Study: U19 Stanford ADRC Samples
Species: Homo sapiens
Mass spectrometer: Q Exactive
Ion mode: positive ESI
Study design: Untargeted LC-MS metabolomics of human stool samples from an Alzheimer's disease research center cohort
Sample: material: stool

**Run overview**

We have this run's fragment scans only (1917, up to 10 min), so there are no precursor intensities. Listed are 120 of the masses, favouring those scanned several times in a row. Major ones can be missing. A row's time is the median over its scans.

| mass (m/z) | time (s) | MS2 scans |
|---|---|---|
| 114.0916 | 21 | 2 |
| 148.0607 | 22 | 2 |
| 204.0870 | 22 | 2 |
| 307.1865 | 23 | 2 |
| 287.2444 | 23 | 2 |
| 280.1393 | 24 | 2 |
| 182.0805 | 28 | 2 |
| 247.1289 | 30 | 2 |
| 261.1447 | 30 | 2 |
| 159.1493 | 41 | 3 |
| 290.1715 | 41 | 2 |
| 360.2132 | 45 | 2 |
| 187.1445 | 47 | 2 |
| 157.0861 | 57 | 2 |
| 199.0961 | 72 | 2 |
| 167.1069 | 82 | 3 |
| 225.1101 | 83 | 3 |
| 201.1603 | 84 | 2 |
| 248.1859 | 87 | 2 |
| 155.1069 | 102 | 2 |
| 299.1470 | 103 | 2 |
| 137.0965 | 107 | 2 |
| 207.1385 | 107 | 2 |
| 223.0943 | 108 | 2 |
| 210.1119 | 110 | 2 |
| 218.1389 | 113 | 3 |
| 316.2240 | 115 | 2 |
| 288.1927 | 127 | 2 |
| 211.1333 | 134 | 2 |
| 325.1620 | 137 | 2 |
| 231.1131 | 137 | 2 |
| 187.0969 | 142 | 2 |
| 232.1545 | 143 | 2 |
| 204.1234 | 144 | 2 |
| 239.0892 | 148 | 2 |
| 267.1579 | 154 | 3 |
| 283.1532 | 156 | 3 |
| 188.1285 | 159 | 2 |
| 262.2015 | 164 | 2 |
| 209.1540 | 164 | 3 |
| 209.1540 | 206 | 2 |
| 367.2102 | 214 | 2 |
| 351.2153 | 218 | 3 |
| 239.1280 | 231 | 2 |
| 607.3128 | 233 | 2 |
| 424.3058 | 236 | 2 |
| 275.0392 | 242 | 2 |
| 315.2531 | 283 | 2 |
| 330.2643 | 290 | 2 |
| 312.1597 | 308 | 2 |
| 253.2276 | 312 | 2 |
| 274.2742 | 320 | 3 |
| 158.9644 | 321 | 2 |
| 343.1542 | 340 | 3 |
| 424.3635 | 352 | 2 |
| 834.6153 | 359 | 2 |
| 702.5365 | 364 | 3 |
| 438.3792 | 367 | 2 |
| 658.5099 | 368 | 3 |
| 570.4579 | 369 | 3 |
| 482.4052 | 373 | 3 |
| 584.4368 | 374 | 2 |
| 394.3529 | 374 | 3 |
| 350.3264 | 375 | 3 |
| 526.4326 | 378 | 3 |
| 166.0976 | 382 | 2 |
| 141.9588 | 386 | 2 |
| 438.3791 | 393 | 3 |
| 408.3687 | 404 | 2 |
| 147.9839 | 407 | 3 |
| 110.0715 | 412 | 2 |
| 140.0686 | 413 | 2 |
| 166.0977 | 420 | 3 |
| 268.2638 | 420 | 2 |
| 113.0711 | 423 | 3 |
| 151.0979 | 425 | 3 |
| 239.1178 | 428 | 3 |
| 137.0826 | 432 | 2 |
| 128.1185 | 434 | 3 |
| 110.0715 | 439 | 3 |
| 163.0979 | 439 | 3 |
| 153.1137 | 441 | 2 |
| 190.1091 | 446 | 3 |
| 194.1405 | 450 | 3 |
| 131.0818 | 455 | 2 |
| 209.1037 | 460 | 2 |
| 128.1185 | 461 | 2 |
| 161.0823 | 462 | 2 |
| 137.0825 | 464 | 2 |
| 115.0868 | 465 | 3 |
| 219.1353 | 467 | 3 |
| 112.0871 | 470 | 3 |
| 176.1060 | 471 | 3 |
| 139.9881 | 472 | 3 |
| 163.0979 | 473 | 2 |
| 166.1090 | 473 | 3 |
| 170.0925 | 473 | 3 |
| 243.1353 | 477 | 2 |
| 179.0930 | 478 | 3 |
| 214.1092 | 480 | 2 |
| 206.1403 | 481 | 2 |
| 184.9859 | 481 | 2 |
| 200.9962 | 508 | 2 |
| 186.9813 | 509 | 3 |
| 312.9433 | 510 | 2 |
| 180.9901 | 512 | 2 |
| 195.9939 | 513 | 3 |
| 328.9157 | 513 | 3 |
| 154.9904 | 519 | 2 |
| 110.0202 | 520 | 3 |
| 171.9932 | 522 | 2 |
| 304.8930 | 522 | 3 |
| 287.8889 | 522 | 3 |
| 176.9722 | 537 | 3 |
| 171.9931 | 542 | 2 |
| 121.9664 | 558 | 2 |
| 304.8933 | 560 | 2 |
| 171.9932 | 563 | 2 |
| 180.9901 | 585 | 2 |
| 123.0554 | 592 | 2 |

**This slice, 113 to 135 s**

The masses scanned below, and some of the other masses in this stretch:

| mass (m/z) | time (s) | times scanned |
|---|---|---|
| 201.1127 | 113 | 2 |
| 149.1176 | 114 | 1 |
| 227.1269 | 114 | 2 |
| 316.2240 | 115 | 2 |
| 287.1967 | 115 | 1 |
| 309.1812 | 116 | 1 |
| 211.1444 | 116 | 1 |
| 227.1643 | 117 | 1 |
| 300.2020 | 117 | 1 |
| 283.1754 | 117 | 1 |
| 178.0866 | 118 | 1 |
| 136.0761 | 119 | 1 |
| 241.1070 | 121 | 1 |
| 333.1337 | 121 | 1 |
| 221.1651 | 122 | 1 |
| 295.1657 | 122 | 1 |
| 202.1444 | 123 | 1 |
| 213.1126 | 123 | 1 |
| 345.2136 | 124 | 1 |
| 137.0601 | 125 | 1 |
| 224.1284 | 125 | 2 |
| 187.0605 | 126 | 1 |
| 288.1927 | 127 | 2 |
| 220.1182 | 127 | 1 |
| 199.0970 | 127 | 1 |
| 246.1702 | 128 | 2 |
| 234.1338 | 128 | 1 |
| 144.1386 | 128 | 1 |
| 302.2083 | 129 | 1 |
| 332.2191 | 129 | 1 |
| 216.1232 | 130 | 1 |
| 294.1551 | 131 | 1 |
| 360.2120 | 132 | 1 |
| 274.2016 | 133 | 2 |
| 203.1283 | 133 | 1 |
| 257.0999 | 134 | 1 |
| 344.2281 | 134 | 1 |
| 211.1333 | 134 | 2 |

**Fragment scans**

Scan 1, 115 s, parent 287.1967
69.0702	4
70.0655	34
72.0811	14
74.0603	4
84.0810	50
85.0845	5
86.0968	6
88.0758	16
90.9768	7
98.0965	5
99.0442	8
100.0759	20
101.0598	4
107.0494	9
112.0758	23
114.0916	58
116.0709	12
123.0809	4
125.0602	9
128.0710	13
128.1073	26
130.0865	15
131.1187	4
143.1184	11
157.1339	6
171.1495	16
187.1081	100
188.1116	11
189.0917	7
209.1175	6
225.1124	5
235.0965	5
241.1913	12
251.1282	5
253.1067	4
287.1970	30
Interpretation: Ion formula probably C14H27N2O4+. Estimated probability 0.81.
Peak formulas, by exact mass:
287.1970 precursor
241.1913 C13H25N2O2+
209.1175 C12H17O3+
187.1081 C8H15N2O3+
171.1495 C9H19N2O+
157.1339 C8H17N2O+
143.1184 C7H15N2O+
130.0865 C6H12NO2+
128.1073 C7H14NO+
128.0710 C6H10NO2+
125.0602 C7H9O2+
123.0809 C8H11O+
116.0709 C5H10NO2+
114.0916 C6H12NO+
112.0758 C6H10NO+
107.0494 C7H7O+
100.0759 C5H10NO+
99.0442 C5H7O2+
98.0965 C6H12N+
88.0758 C4H10NO+
86.0968 C5H12N+
84.0810 C5H10N+
72.0811 C4H10N+
70.0655 C4H8N+
69.0702 C5H9+

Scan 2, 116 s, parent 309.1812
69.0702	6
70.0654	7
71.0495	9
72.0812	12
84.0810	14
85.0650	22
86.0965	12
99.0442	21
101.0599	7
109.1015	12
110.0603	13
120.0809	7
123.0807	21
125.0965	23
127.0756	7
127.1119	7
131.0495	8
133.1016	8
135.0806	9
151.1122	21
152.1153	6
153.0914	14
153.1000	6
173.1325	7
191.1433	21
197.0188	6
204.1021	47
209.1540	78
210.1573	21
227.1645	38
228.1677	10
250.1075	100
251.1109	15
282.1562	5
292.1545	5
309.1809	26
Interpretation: Likely formula C16H25N2O4 ([M]+, ion C16H25N2O4+). Estimated probability 0.81.
Chance of each structure for C16H25N2O4 [M]+:
C[N+](C)(C)CC(O)CC(=O)NC(Cc1ccccc1)C(=O)O (in silico) (0.16)
not listed (0.84)
Peak formulas, by exact mass:
309.1809 precursor
292.1545 C16H22NO4+
250.1075 C13H16NO4+
227.1645 C13H23O3+
209.1540 C13H21O2+
204.1021 C12H14NO2+
191.1433 C13H19O+
173.1325 C13H17+
153.0914 C9H13O2+
151.1122 C10H15O+
135.0806 C9H11O+
133.1016 C10H13+
131.0495 C9H7O+
127.1119 C8H15O+
127.0756 C7H11O2+
125.0965 C8H13O+
123.0807 C8H11O+
120.0809 C8H10N+
110.0603 C6H8NO+
109.1015 C8H13+
101.0599 C5H9O2+
99.0442 C5H7O2+
86.0965 C5H12N+
85.0650 C5H9O+
84.0810 C5H10N+
72.0812 C4H10N+
71.0495 C4H7O+
70.0654 C4H8N+
69.0702 C5H9+

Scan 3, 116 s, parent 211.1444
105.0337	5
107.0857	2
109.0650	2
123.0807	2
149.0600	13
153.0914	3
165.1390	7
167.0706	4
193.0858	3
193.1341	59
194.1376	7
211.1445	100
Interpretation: The ion is C11H19N2O2+. Estimated probability 1.00.
Peak formulas, by exact mass:
211.1445 precursor
193.1341 C11H17N2O+
165.1390 C10H17N2+
153.0914 C9H13O2+
105.0337 C7H5O+

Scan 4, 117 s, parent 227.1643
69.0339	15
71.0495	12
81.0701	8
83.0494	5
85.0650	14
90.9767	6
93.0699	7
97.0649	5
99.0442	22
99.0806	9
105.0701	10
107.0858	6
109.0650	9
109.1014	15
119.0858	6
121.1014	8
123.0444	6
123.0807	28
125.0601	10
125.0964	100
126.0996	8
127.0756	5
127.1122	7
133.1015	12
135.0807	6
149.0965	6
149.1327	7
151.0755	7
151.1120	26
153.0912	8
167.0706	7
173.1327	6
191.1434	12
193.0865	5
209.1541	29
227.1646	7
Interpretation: The ion is C13H23O3+. Estimated probability 1.00.
Peak formulas, by exact mass:
227.1646 precursor
209.1541 C13H21O2+
191.1434 C13H19O+
173.1327 C13H17+
153.0912 C9H13O2+
151.1120 C10H15O+
149.1327 C11H17+
149.0965 C10H13O+
133.1015 C10H13+
127.1122 C8H15O+
127.0756 C7H11O2+
125.0964 C8H13O+
125.0601 C7H9O2+
123.0807 C8H11O+
123.0444 C7H7O2+
121.1014 C9H13+
119.0858 C9H11+
109.1014 C8H13+
109.0650 C7H9O+
107.0858 C8H11+
105.0701 C8H9+
99.0806 C6H11O+
99.0442 C5H7O2+
97.0649 C6H9O+
93.0699 C7H9+
85.0650 C5H9O+
83.0494 C5H7O+
81.0701 C6H9+
71.0495 C4H7O+
69.0339 C4H5O+

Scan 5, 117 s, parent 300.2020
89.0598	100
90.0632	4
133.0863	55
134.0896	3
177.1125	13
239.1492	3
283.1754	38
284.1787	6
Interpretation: Best structure, with high confidence: Hexaethylene glycol, OCCOCCOCCOCCOCCOCCO (C12H26O7, [M+NH4]+). Estimated probability 0.94. Class: Organooxygen compounds.
Chance of each structure for C12H26O7 [M+NH4]+:
Hexaethylene glycol, OCCOCCOCCOCCOCCOCCO (0.94)
not listed (0.06)
Peak formulas, by exact mass:
283.1754 C12H27O7+
133.0863 C6H13O3+ from *CCOCCOCCO
89.0598 C4H9O2+ from *CCOCCO

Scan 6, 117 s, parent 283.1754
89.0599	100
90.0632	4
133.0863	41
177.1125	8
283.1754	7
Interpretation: Appears at about the same time as scan 5, and the two masses fit one molecule, C12H26O7, as [M+NH4]+ there and [M+H]+ here. Level 2: Hexaethylene glycol | C12H26O7 | [M+H]+ | OCCOCCOCCOCCOCCOCCO. Belongs to Organic oxygen compounds / Organooxygen compounds.
Peak formulas, by exact mass:
283.1754 precursor
177.1125 C8H17O4+ from *CCOCCOCCOCCO
133.0863 C6H13O3+ from *CCOCCOCCO
89.0599 C4H9O2+ from *CCOCCO

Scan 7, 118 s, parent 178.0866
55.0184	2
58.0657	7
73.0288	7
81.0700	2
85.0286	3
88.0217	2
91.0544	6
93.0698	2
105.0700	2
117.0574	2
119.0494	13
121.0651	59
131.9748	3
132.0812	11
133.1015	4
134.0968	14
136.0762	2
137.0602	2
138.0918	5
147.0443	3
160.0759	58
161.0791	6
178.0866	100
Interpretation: The ion is C10H12NO2+. Estimated probability 0.99.
Peak formulas, by exact mass:
178.0866 precursor
160.0759 C10H10NO+
147.0443 C9H7O2+
134.0968 C9H12N+
132.0812 C9H10N+
121.0651 C8H9O+
119.0494 C8H7O+
105.0700 C8H9+
91.0544 C7H7+
85.0286 C4H5O2+
73.0288 C3H5O2+
58.0657 C3H8N+

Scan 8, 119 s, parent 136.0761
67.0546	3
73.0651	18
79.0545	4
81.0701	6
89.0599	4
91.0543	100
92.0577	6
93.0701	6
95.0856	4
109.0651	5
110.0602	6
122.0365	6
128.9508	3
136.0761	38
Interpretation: The ion is C8H10NO+. Estimated probability 1.00.
Peak formulas, by exact mass:
136.0761 precursor
110.0602 C6H8NO+
109.0651 C7H9O+
93.0701 C7H9+
91.0543 C7H7+
81.0701 C6H9+

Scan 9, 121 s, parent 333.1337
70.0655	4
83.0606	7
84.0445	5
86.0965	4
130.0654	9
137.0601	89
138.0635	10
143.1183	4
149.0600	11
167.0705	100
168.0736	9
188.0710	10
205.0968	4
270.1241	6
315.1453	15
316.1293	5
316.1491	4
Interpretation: The ion is C18H21O6+. Estimated probability 1.00.
Peak formulas, by exact mass:
167.0705 C9H11O3+
149.0600 C9H9O2+
137.0601 C8H9O2+

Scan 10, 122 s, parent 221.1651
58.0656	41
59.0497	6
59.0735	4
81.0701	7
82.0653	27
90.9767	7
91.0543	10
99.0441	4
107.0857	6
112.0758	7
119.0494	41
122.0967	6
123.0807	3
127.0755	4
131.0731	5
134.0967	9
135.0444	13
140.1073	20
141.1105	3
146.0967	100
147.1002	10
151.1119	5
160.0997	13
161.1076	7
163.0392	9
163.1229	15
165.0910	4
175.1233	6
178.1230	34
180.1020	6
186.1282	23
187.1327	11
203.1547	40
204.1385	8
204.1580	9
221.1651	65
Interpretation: Likely formula C13H20N2O ([M+H]+, ion C13H21N2O+). Estimated probability 0.81.
Peak formulas, by exact mass:
221.1651 precursor
204.1385 C13H18NO+
203.1547 C13H19N2+
186.1282 C13H16N+
178.1230 C11H16NO+
175.1233 C11H15N2+
163.1229 C10H15N2+
161.1076 C10H13N2+
160.0997 C10H12N2+•
151.1119 C10H15O+
146.0967 C10H12N+
140.1073 C8H14NO+
134.0967 C9H12N+
122.0967 C8H12N+
119.0494 C8H7O+
112.0758 C6H10NO+
107.0857 C8H11+
91.0543 C7H7+
82.0653 C5H8N+
81.0701 C6H9+
59.0497 C3H7O+
58.0656 C3H8N+

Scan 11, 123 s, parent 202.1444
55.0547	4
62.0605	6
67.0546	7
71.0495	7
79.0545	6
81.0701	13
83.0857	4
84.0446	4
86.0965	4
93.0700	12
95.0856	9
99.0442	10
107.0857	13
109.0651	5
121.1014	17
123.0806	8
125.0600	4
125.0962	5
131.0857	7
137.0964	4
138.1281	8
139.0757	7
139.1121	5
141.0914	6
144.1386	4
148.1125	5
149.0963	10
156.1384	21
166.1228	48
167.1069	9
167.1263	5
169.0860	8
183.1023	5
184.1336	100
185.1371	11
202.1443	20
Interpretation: Likely formula C10H19NO3 ([M+H]+, ion C10H20NO3+). Estimated probability 0.83.
Peak formulas, by exact mass:
202.1443 precursor
184.1336 C10H18NO2+
167.1069 C10H15O2+
166.1228 C10H16NO+
156.1384 C9H18NO+
149.0963 C10H13O+
148.1125 C10H14N+
141.0914 C8H13O2+
139.1121 C9H15O+
139.0757 C8H11O2+
138.1281 C9H16N+
137.0964 C9H13O+
131.0857 C10H11+
125.0962 C8H13O+
123.0806 C8H11O+
121.1014 C9H13+
109.0651 C7H9O+
107.0857 C8H11+
99.0442 C5H7O2+
95.0856 C7H11+
93.0700 C7H9+
86.0965 C5H12N+
83.0857 C6H11+
81.0701 C6H9+
79.0545 C6H7+
71.0495 C4H7O+
67.0546 C5H7+
62.0605 C2H8NO+

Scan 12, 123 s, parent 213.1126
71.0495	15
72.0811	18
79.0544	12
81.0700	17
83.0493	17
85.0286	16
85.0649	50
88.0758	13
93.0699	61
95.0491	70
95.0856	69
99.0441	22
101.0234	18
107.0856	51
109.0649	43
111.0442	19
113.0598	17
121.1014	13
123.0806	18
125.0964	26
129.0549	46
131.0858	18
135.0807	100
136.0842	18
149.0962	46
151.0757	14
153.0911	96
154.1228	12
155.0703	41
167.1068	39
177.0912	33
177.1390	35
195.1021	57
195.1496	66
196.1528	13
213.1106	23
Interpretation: The ion is best explained as C11H17O4+.
Peak formulas, by exact mass:
213.1106 precursor
195.1021 C11H15O3+
177.0912 C11H13O2+
167.1068 C10H15O2+
155.0703 C8H11O3+
153.0911 C9H13O2+
151.0757 C9H11O2+
149.0962 C10H13O+
135.0807 C9H11O+
131.0858 C10H11+
129.0549 C6H9O3+
125.0964 C8H13O+
123.0806 C8H11O+
121.1014 C9H13+
113.0598 C6H9O2+
111.0442 C6H7O2+
109.0649 C7H9O+
107.0856 C8H11+
101.0234 C4H5O3+
99.0441 C5H7O2+
95.0856 C7H11+
95.0491 C6H7O+
93.0699 C7H9+
85.0649 C5H9O+
85.0286 C4H5O2+
83.0493 C5H7O+
81.0700 C6H9+
79.0544 C6H7+
71.0495 C4H7O+

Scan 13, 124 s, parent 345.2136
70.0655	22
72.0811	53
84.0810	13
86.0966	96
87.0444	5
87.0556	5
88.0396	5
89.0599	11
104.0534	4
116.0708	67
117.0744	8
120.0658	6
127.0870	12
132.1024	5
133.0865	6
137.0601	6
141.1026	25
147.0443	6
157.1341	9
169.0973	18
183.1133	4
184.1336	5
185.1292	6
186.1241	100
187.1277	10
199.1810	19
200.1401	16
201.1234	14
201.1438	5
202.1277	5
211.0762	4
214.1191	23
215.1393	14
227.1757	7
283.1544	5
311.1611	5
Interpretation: Likely formula C15H28N4O5 ([M+H]+, ion C15H29N4O5+). Estimated probability 0.96.
Peak formulas, by exact mass:
227.1757 C12H23N2O2+
215.1393 C10H19N2O3+
214.1191 C9H16N3O3+
201.1234 C9H17N2O3+
200.1401 C9H18N3O2+
199.1810 C11H23N2O+
186.1241 C8H16N3O2+
185.1292 C9H17N2O2+
184.1336 C10H18NO2+
183.1133 C9H15N2O2+
169.0973 C8H13N2O2+
157.1341 C8H17N2O+
147.0443 C9H7O2+
141.1026 C7H13N2O+
137.0601 C8H9O2+
133.0865 C6H13O3+
132.1024 C6H14NO2+
127.0870 C6H11N2O+
120.0658 C4H10NO3+
116.0708 C5H10NO2+
89.0599 C4H9O2+
88.0396 C3H6NO2+
87.0556 C3H7N2O+
87.0444 C4H7O2+
86.0966 C5H12N+
84.0810 C5H10N+
72.0811 C4H10N+
70.0655 C4H8N+

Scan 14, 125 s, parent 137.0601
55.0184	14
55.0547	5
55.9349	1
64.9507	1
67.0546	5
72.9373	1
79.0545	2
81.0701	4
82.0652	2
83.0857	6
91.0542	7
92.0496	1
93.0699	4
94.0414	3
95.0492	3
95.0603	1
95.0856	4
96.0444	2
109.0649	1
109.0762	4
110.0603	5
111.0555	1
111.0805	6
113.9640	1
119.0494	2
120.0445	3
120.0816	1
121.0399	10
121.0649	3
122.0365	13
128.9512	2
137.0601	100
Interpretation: The ion is C8H9O2+. Estimated probability 0.98.
Peak formulas, by exact mass:
137.0601 precursor
122.0365 C7H6O2+•
119.0494 C8H7O+
109.0649 C7H9O+
95.0492 C6H7O+
94.0414 C6H6O+•
93.0699 C7H9+
91.0542 C7H7+
81.0701 C6H9+
79.0545 C6H7+
67.0546 C5H7+
55.0547 C4H7+
55.0184 C3H3O+

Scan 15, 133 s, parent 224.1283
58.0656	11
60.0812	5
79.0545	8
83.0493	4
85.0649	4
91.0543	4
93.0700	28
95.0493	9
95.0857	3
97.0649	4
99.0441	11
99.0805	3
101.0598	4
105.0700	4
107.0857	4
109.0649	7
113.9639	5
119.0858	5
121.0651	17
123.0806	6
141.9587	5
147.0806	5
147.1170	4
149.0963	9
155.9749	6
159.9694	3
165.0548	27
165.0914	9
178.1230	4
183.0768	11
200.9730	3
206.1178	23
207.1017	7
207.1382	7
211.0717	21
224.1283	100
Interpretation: The ion is C12H18NO3+. Estimated probability 1.00.
Peak formulas, by exact mass:
224.1283 precursor
207.1017 C12H15O3+
206.1178 C12H16NO2+
178.1230 C11H16NO+
165.0914 C10H13O2+
165.0548 C9H9O3+
149.0963 C10H13O+
147.1170 C11H15+
147.0806 C10H11O+
123.0806 C8H11O+
121.0651 C8H9O+
119.0858 C9H11+
109.0649 C7H9O+
107.0857 C8H11+
105.0700 C8H9+
101.0598 C5H9O2+
99.0805 C6H11O+
99.0441 C5H7O2+
97.0649 C6H9O+
95.0857 C7H11+
95.0493 C6H7O+
93.0700 C7H9+
91.0543 C7H7+
85.0649 C5H9O+
83.0493 C5H7O+
79.0545 C6H7+
60.0812 C3H10N+
58.0656 C3H8N+

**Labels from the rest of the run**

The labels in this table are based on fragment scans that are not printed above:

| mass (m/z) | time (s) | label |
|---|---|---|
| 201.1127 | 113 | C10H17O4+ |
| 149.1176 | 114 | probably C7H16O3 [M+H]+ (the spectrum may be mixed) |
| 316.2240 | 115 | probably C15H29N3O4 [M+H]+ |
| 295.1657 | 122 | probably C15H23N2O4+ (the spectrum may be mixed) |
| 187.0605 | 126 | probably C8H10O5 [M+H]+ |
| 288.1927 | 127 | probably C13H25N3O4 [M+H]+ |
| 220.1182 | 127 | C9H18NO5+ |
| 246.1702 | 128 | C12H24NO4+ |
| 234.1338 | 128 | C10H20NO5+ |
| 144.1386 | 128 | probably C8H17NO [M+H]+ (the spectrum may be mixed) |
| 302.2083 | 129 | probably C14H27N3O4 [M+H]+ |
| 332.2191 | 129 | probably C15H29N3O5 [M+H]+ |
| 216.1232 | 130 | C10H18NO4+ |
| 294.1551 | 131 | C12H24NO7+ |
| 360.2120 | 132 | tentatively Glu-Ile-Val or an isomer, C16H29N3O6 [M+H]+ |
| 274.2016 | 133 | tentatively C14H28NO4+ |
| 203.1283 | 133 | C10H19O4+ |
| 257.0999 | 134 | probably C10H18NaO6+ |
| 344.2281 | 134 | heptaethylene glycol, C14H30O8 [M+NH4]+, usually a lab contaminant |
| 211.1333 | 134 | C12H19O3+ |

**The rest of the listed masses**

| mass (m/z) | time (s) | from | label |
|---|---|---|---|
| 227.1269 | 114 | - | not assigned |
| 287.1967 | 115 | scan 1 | tentatively C14H27N2O4+ |
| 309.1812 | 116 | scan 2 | probably C16H25N2O4 [M]+ |
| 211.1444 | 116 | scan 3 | C11H19N2O2+ |
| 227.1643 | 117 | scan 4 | C13H23O3+ |
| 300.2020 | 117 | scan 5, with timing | probably [M+NH4]+ of the molecule that gives 283.1754 (putatively Hexaethylene glycol), usually a lab contaminant |
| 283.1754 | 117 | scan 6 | putatively Hexaethylene glycol, C12H26O7 [M+H]+, usually a lab contaminant |
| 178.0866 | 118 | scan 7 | C10H12NO2+ |
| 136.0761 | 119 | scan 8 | C8H10NO+ |
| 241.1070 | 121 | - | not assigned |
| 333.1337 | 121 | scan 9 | C18H21O6+ |
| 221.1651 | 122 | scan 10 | probably C13H20N2O [M+H]+ |
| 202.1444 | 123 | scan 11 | probably C10H19NO3 [M+H]+ |
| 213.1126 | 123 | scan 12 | C11H17O4+ |
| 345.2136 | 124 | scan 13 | probably C15H28N4O5 [M+H]+ |
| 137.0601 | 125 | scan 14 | C8H9O2+ |
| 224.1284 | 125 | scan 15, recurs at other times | C12H18NO3+ (perhaps background, or a peak's tail) |
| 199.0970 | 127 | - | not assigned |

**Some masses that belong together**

- At 117 s, 2 masses probably come from one molecule, putatively Hexaethylene glycol (C12H26O7), usually a lab contaminant: 283.1754 [M+H]+ and 300.2020 [M+NH4]+.